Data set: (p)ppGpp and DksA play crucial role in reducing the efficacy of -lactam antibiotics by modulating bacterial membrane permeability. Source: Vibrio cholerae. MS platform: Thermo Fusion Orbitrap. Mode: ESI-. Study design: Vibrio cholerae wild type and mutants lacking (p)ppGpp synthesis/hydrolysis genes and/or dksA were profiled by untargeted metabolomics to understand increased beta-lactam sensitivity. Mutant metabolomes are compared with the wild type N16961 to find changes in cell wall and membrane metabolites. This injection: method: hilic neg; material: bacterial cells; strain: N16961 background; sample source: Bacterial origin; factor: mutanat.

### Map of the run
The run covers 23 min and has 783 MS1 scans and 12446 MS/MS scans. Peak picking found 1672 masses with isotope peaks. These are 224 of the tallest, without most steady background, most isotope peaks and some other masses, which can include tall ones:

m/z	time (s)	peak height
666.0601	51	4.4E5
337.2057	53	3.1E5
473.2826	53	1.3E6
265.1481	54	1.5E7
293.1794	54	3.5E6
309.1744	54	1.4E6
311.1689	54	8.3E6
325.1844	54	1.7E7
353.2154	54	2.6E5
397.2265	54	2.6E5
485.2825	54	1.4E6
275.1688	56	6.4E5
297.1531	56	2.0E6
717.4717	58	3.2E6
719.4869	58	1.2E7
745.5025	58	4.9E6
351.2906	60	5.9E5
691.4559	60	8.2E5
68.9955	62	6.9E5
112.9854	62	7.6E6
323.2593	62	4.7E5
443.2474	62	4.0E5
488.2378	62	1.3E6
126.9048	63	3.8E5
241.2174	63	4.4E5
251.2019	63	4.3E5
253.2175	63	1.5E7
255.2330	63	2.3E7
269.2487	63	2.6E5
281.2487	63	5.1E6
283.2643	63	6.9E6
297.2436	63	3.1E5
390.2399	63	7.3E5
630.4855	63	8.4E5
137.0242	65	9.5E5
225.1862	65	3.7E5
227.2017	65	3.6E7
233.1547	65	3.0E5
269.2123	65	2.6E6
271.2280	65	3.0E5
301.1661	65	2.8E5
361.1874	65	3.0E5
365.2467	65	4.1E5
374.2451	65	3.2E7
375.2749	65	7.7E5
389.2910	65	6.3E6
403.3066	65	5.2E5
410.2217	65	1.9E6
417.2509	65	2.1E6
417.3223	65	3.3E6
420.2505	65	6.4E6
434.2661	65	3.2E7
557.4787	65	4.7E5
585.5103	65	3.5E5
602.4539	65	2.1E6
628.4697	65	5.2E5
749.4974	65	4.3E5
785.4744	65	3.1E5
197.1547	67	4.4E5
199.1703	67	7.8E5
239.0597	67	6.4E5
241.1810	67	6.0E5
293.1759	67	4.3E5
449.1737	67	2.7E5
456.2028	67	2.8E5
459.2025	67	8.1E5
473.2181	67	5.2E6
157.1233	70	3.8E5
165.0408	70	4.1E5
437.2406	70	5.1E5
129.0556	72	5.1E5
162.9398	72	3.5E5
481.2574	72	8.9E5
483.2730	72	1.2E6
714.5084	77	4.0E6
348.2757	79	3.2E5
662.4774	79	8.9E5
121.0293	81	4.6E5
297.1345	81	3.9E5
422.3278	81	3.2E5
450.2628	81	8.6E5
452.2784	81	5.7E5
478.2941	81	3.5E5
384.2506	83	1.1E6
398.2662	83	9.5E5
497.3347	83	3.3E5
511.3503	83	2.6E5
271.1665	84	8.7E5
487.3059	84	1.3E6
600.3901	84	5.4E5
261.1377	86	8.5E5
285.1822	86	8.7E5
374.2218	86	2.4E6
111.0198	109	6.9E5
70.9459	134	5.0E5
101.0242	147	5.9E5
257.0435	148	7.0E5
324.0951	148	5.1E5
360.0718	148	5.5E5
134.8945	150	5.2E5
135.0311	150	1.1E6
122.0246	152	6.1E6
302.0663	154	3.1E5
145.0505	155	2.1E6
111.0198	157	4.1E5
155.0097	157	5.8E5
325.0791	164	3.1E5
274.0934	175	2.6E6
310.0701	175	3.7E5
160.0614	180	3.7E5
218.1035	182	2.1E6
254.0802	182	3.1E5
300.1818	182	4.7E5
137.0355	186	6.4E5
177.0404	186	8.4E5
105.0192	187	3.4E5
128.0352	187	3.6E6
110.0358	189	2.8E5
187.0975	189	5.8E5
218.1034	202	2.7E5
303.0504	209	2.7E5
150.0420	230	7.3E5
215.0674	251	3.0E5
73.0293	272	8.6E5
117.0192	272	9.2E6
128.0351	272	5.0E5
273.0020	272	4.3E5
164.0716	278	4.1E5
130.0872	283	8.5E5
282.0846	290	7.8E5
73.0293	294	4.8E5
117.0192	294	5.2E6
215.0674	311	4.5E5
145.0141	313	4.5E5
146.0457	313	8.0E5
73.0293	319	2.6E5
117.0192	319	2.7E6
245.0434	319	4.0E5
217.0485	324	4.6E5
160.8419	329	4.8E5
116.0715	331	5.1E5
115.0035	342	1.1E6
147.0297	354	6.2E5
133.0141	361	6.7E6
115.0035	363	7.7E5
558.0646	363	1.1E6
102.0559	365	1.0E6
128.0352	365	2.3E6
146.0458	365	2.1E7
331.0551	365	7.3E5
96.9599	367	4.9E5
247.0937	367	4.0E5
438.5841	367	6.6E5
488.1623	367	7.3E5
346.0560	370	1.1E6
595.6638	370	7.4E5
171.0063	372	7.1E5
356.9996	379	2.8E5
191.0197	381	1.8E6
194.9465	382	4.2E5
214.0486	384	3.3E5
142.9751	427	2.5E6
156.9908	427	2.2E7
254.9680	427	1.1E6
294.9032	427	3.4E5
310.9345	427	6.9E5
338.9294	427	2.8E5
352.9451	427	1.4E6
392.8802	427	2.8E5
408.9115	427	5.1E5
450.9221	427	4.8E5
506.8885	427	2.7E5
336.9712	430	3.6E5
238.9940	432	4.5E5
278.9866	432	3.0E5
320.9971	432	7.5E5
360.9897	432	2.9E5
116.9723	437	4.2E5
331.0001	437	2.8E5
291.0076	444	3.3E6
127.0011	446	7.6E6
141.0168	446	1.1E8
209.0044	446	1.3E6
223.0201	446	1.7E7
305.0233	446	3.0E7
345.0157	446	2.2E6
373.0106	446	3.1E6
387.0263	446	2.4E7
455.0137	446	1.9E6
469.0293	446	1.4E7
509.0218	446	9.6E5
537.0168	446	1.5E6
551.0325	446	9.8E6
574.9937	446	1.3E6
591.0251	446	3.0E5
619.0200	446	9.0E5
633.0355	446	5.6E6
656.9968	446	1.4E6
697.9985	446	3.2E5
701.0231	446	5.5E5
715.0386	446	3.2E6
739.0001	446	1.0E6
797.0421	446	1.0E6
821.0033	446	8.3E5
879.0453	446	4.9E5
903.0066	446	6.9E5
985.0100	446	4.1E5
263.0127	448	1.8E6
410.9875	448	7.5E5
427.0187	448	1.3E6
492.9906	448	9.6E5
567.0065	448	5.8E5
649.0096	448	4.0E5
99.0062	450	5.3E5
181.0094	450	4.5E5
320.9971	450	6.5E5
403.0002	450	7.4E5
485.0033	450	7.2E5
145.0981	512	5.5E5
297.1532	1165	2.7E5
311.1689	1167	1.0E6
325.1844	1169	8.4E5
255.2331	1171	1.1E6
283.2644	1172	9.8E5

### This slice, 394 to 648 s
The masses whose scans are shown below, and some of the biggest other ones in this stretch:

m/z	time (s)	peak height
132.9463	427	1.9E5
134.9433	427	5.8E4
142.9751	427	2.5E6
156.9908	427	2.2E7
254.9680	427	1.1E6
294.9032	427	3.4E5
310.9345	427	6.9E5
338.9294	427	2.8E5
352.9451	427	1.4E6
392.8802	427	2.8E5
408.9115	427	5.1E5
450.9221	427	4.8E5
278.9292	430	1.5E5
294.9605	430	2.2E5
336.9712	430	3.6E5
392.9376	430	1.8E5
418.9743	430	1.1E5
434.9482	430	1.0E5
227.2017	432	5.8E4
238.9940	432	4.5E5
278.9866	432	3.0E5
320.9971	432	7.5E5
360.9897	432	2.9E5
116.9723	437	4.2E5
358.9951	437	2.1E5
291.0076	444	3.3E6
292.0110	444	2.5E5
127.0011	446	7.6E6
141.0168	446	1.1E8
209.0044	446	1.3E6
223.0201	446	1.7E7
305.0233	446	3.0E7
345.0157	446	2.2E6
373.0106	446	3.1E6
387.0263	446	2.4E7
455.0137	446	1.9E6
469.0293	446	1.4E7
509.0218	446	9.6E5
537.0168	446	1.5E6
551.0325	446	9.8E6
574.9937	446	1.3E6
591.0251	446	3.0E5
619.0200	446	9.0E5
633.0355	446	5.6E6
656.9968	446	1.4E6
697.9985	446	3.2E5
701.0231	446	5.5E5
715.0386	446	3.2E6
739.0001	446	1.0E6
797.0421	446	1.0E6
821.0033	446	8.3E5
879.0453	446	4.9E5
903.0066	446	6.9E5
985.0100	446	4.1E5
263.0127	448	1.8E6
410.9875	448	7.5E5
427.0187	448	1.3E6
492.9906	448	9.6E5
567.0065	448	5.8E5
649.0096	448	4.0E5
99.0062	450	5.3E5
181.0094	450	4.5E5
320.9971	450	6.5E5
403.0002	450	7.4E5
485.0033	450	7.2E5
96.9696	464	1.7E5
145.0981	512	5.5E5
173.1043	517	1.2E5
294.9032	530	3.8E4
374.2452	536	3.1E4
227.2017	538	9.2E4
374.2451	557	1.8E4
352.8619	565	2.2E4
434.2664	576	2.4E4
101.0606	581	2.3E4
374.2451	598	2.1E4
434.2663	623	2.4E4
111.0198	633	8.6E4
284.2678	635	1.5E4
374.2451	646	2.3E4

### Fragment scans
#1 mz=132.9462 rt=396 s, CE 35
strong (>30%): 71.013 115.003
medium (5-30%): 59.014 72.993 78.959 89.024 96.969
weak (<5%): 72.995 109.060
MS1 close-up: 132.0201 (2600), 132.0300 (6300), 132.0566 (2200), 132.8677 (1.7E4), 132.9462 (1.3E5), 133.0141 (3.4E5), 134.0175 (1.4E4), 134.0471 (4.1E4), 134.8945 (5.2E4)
Reads as inorganic or metal-containing ion. A better scan would help confirm this. Confidence 0.78. The spectrum may be mixed.

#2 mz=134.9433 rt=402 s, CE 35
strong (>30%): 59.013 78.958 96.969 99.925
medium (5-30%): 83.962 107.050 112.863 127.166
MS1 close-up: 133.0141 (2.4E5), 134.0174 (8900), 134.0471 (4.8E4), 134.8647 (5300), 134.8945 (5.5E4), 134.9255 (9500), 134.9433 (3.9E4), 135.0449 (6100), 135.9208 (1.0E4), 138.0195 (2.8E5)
Reads as inorganic or metal-containing ion. Confidence 0.80. The spectrum may be mixed.

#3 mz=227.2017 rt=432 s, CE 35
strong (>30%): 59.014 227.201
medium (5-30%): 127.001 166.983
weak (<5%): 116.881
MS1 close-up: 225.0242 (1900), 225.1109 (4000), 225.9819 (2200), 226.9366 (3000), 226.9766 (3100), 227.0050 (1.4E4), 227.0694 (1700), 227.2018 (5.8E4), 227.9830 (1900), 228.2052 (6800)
Ion C14H27O2-, likely [M-H]- of C14H28O2; structure open. Confidence 0.78.
Structure candidates for C14H28O2 [M-H]-, most likely first:
Dodecyl acetate, CCCCCCCCCCCCOC(C)=O: 25%
not listed: 75%

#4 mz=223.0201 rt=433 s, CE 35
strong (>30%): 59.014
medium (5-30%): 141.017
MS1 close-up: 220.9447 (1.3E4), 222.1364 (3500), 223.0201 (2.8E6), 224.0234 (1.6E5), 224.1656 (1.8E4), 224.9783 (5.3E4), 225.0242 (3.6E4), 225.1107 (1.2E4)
Reads as salt cluster ion (C6H9O6Na2-). Confidence 0.97.

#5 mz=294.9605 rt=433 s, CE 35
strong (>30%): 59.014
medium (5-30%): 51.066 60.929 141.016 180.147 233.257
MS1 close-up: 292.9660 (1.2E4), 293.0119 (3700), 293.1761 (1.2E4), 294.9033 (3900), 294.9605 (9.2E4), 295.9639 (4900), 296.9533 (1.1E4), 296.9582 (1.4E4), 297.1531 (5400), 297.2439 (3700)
Reads as salt cluster ion (C4H10O9PNaK-). A better scan would help confirm this. Confidence 0.95.

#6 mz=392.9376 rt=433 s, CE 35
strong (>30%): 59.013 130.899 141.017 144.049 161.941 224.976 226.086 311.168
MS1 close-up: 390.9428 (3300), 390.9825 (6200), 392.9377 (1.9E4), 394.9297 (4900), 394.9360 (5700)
Reads as salt cluster ion (C6H13O11PNaK2-). A better scan would help confirm this. Confidence 0.92.

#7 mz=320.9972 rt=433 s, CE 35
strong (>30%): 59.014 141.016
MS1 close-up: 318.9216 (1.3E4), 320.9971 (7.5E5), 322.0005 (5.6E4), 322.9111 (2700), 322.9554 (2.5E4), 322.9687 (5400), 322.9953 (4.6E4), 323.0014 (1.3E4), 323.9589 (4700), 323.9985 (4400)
Reads as salt cluster ion (C8H12O8Na2K-). Confidence 0.97.

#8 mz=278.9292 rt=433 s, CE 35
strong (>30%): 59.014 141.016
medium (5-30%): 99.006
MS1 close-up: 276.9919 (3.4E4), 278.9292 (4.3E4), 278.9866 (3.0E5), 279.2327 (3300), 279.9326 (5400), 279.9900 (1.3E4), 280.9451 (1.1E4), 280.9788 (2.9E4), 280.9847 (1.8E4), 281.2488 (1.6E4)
Reads as salt cluster ion (C4H6O8ClNaK-). Confidence 0.97. The spectrum may be mixed.

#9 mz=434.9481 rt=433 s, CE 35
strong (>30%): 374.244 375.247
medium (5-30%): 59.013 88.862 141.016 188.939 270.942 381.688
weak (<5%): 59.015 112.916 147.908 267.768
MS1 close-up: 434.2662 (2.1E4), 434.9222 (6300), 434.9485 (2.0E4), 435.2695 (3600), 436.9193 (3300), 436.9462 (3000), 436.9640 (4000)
Reads as salt cluster ion (C8H15O12PNaK2-). A better scan would help confirm this. Confidence 0.84. The spectrum may be mixed.

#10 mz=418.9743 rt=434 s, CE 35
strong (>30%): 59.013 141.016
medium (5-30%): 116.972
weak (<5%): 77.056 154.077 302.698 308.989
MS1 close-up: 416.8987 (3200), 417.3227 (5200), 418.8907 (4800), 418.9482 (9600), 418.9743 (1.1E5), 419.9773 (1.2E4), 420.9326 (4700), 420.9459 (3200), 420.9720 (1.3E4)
Reads as salt cluster ion (C10H15O10Na2K2-). A better scan would help confirm this. Confidence 0.86.

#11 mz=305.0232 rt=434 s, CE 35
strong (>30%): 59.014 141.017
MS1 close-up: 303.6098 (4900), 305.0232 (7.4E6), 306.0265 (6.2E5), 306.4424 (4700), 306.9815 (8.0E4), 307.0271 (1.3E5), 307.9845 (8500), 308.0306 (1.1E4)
Reads as salt cluster ion (C8H12O8Na3-). Confidence 0.97.

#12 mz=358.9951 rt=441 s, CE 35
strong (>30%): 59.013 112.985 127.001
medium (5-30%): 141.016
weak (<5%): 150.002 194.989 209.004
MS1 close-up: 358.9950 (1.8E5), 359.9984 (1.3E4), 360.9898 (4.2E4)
Reads as salt cluster ion (C8H9O8F3Na3-). Confidence 0.96.

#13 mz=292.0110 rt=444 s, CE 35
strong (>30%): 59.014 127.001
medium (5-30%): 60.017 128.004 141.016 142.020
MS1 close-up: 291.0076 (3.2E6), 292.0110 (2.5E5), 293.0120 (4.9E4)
Tentative composition C7H14Cl2N2O4P-. The selected precursor is its M+1 isotope peak.

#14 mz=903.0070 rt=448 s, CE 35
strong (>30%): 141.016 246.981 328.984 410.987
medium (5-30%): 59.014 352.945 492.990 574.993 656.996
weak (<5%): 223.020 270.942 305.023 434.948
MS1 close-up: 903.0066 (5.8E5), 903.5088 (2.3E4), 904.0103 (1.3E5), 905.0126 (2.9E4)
Reads as salt cluster ion (C20H33O24Na9K-). Confidence 0.76.

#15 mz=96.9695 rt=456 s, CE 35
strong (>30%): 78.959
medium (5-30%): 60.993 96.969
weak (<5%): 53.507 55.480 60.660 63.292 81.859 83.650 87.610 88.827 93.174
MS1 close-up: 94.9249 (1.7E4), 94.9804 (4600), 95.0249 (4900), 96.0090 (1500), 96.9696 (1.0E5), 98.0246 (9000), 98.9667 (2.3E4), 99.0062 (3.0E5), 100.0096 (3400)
Mass differences fit H2O to 78.959. Composition H2O4P-; not identified further. May be an in-source fragment. Confidence 0.97.

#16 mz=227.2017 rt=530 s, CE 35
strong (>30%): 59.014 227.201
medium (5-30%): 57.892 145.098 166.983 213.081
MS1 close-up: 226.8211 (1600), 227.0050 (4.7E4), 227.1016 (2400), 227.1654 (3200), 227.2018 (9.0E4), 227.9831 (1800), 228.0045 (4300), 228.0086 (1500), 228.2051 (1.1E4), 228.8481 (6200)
Ion C14H27O2-, likely [M-H]- of C14H28O2; structure open. Confidence 0.76.
Structure candidates for C14H28O2 [M-H]-, most likely first:
Dodecyl acetate, CCCCCCCCCCCCOC(C)=O: 25%
not listed: 75%

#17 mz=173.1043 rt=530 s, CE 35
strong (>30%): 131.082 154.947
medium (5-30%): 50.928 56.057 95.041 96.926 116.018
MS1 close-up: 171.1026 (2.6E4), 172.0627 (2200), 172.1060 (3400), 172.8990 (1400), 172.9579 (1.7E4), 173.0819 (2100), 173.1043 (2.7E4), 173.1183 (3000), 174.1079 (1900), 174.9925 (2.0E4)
Composition C6H13N4O2-; not identified further. A better scan would help confirm this. Much of the strong signal is not assigned to this ion.

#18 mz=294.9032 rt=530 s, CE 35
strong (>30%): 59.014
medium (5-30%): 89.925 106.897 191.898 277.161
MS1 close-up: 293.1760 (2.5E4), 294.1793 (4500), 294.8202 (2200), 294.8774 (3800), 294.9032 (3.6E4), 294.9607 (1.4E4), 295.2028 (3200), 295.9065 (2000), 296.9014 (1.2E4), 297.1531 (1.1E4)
Reads as salt cluster ion (C4H6O8ClK2-). A better scan would help confirm this. Confidence 0.95.

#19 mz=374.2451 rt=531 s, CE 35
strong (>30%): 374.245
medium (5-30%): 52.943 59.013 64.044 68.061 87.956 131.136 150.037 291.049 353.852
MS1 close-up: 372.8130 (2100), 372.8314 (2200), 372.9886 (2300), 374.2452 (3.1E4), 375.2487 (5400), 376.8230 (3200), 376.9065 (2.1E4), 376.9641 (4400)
Tentative composition C21H32N3O3-. Another ion of the same compound would help confirm this.

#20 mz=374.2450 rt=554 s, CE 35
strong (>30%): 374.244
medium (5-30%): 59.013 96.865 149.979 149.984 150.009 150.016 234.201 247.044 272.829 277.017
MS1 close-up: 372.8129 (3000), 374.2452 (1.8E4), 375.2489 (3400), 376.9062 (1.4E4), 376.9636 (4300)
Tentative composition C21H32N3O3-. Another ion of the same compound would help confirm this. Much of the strong signal is not assigned to this ion.

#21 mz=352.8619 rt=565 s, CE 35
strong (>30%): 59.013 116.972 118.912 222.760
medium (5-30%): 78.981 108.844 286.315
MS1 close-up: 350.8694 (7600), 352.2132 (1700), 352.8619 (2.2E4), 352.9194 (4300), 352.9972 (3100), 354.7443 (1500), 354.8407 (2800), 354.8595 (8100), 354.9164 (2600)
Reads as inorganic or metal-containing ion. Confidence 0.65.

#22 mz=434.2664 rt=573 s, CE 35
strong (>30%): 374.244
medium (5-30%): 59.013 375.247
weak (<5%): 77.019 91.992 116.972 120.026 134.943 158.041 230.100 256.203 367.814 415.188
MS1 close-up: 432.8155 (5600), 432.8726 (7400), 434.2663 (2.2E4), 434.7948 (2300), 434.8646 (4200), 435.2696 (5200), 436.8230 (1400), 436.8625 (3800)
Mass differences fit C2H4O2 to 374.244. Tentative composition C23H36N3O5-. A better scan would help confirm this. Confidence 0.87.

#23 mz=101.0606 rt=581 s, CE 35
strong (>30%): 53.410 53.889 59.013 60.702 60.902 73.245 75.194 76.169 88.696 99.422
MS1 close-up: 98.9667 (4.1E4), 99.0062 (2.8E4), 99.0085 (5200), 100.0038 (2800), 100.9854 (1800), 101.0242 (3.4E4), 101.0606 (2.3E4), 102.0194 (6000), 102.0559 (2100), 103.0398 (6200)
Mass differences fit C3H6 to 59.013. Composition C5H9O2-; not identified further. A better scan would help confirm this. Much of the strong signal is not assigned to this ion. The spectrum may be mixed.

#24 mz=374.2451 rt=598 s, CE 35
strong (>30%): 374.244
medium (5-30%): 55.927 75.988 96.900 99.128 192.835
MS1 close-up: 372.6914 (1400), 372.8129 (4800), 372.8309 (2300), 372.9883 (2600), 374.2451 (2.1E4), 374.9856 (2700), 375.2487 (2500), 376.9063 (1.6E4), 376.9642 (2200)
Tentative composition C21H32N3O3-. Another ion of the same compound would help confirm this.

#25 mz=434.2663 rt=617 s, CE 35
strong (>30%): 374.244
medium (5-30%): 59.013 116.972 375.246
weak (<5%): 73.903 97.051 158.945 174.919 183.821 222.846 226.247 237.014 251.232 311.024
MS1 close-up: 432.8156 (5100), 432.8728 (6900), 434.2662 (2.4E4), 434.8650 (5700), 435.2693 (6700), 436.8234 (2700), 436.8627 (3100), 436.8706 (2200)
Mass differences fit C2H4O2 to 374.244. Tentative composition C23H36N3O5-. A better scan would help confirm this. Confidence 0.87.

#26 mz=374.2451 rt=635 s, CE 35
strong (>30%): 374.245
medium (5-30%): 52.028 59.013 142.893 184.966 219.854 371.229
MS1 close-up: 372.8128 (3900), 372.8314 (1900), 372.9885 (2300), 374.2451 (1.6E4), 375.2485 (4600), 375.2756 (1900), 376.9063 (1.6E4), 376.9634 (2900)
Tentative composition C21H32N3O3-. Another ion of the same compound would help confirm this.

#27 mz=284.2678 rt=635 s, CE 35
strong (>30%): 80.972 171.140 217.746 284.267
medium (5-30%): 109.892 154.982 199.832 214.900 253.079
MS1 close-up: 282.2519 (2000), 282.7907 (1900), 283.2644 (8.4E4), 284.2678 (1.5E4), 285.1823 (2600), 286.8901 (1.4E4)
Tentative composition C18H35O2-. The selected precursor is its M+1 isotope peak.

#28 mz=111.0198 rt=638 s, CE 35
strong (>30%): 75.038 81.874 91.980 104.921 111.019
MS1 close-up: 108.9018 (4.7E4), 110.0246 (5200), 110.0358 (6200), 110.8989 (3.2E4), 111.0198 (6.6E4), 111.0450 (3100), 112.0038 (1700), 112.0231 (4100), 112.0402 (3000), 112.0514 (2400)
Reads as inorganic or metal-containing ion. Confidence 0.65.

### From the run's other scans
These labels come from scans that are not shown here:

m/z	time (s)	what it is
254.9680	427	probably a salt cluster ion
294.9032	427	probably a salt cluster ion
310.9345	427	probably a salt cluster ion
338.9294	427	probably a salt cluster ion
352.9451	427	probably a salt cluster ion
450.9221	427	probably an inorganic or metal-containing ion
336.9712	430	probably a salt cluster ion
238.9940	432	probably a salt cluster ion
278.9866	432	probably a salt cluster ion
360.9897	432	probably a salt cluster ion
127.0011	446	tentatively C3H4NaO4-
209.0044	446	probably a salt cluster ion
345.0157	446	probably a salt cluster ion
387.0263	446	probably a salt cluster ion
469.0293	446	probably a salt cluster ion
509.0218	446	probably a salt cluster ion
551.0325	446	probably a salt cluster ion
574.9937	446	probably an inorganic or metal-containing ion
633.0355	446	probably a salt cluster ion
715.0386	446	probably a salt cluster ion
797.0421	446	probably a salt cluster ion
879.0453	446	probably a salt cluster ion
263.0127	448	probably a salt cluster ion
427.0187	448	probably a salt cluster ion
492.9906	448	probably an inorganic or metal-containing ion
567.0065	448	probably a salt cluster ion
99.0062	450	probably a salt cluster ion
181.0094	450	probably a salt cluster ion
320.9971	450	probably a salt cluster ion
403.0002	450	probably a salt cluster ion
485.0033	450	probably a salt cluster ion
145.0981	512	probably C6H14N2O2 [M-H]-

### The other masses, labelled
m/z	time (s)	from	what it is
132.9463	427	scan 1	probably an inorganic or metal-containing ion
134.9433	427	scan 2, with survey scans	probably an isotope peak of 132.9463
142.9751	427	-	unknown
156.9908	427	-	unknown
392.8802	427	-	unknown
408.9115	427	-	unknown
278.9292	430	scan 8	probably a salt cluster ion
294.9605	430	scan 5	probably a salt cluster ion
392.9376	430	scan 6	probably a salt cluster ion
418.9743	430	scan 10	probably a salt cluster ion
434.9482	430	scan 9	probably a salt cluster ion
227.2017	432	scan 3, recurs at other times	probably C14H28O2 [M-H]- (perhaps background, or a peak's tail)
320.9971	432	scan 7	probably a salt cluster ion
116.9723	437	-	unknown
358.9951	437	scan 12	probably a salt cluster ion
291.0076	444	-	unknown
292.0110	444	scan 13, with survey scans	probably an isotope peak of 291.0076
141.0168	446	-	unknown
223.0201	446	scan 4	probably a salt cluster ion
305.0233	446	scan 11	probably a salt cluster ion
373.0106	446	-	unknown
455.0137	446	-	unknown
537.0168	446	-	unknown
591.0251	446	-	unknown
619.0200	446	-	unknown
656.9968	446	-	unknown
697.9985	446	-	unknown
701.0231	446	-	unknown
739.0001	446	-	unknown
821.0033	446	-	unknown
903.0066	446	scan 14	probably a salt cluster ion
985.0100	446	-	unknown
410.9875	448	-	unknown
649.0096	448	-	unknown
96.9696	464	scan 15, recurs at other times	probably H2O4P- (perhaps background, or a peak's tail)
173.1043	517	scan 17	probably C6H13N4O2- (the spectrum may be mixed)
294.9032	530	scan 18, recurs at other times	probably a salt cluster ion (perhaps background, or a peak's tail)
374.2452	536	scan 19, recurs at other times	tentatively C21H32N3O3- (perhaps background, or a peak's tail)
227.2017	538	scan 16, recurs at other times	probably C14H28O2 [M-H]- (perhaps background, or a peak's tail)
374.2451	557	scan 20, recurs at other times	tentatively C21H32N3O3- (the spectrum may be mixed) (perhaps background, or a peak's tail)
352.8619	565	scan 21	probably an inorganic or metal-containing ion
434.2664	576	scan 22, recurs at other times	tentatively C23H36N3O5- (perhaps background, or a peak's tail)
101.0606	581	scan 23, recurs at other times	probably C5H9O2- (the spectrum may be mixed) (perhaps background, or a peak's tail)
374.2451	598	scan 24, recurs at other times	tentatively C21H32N3O3- (perhaps background, or a peak's tail)
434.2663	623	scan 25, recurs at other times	tentatively C23H36N3O5- (perhaps background, or a peak's tail)
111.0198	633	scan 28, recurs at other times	probably an inorganic or metal-containing ion (perhaps background, or a peak's tail)
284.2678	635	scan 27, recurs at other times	perhaps an isotope peak of C18H35O2- (perhaps background, or a peak's tail)
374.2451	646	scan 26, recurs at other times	tentatively C21H32N3O3- (perhaps background, or a peak's tail)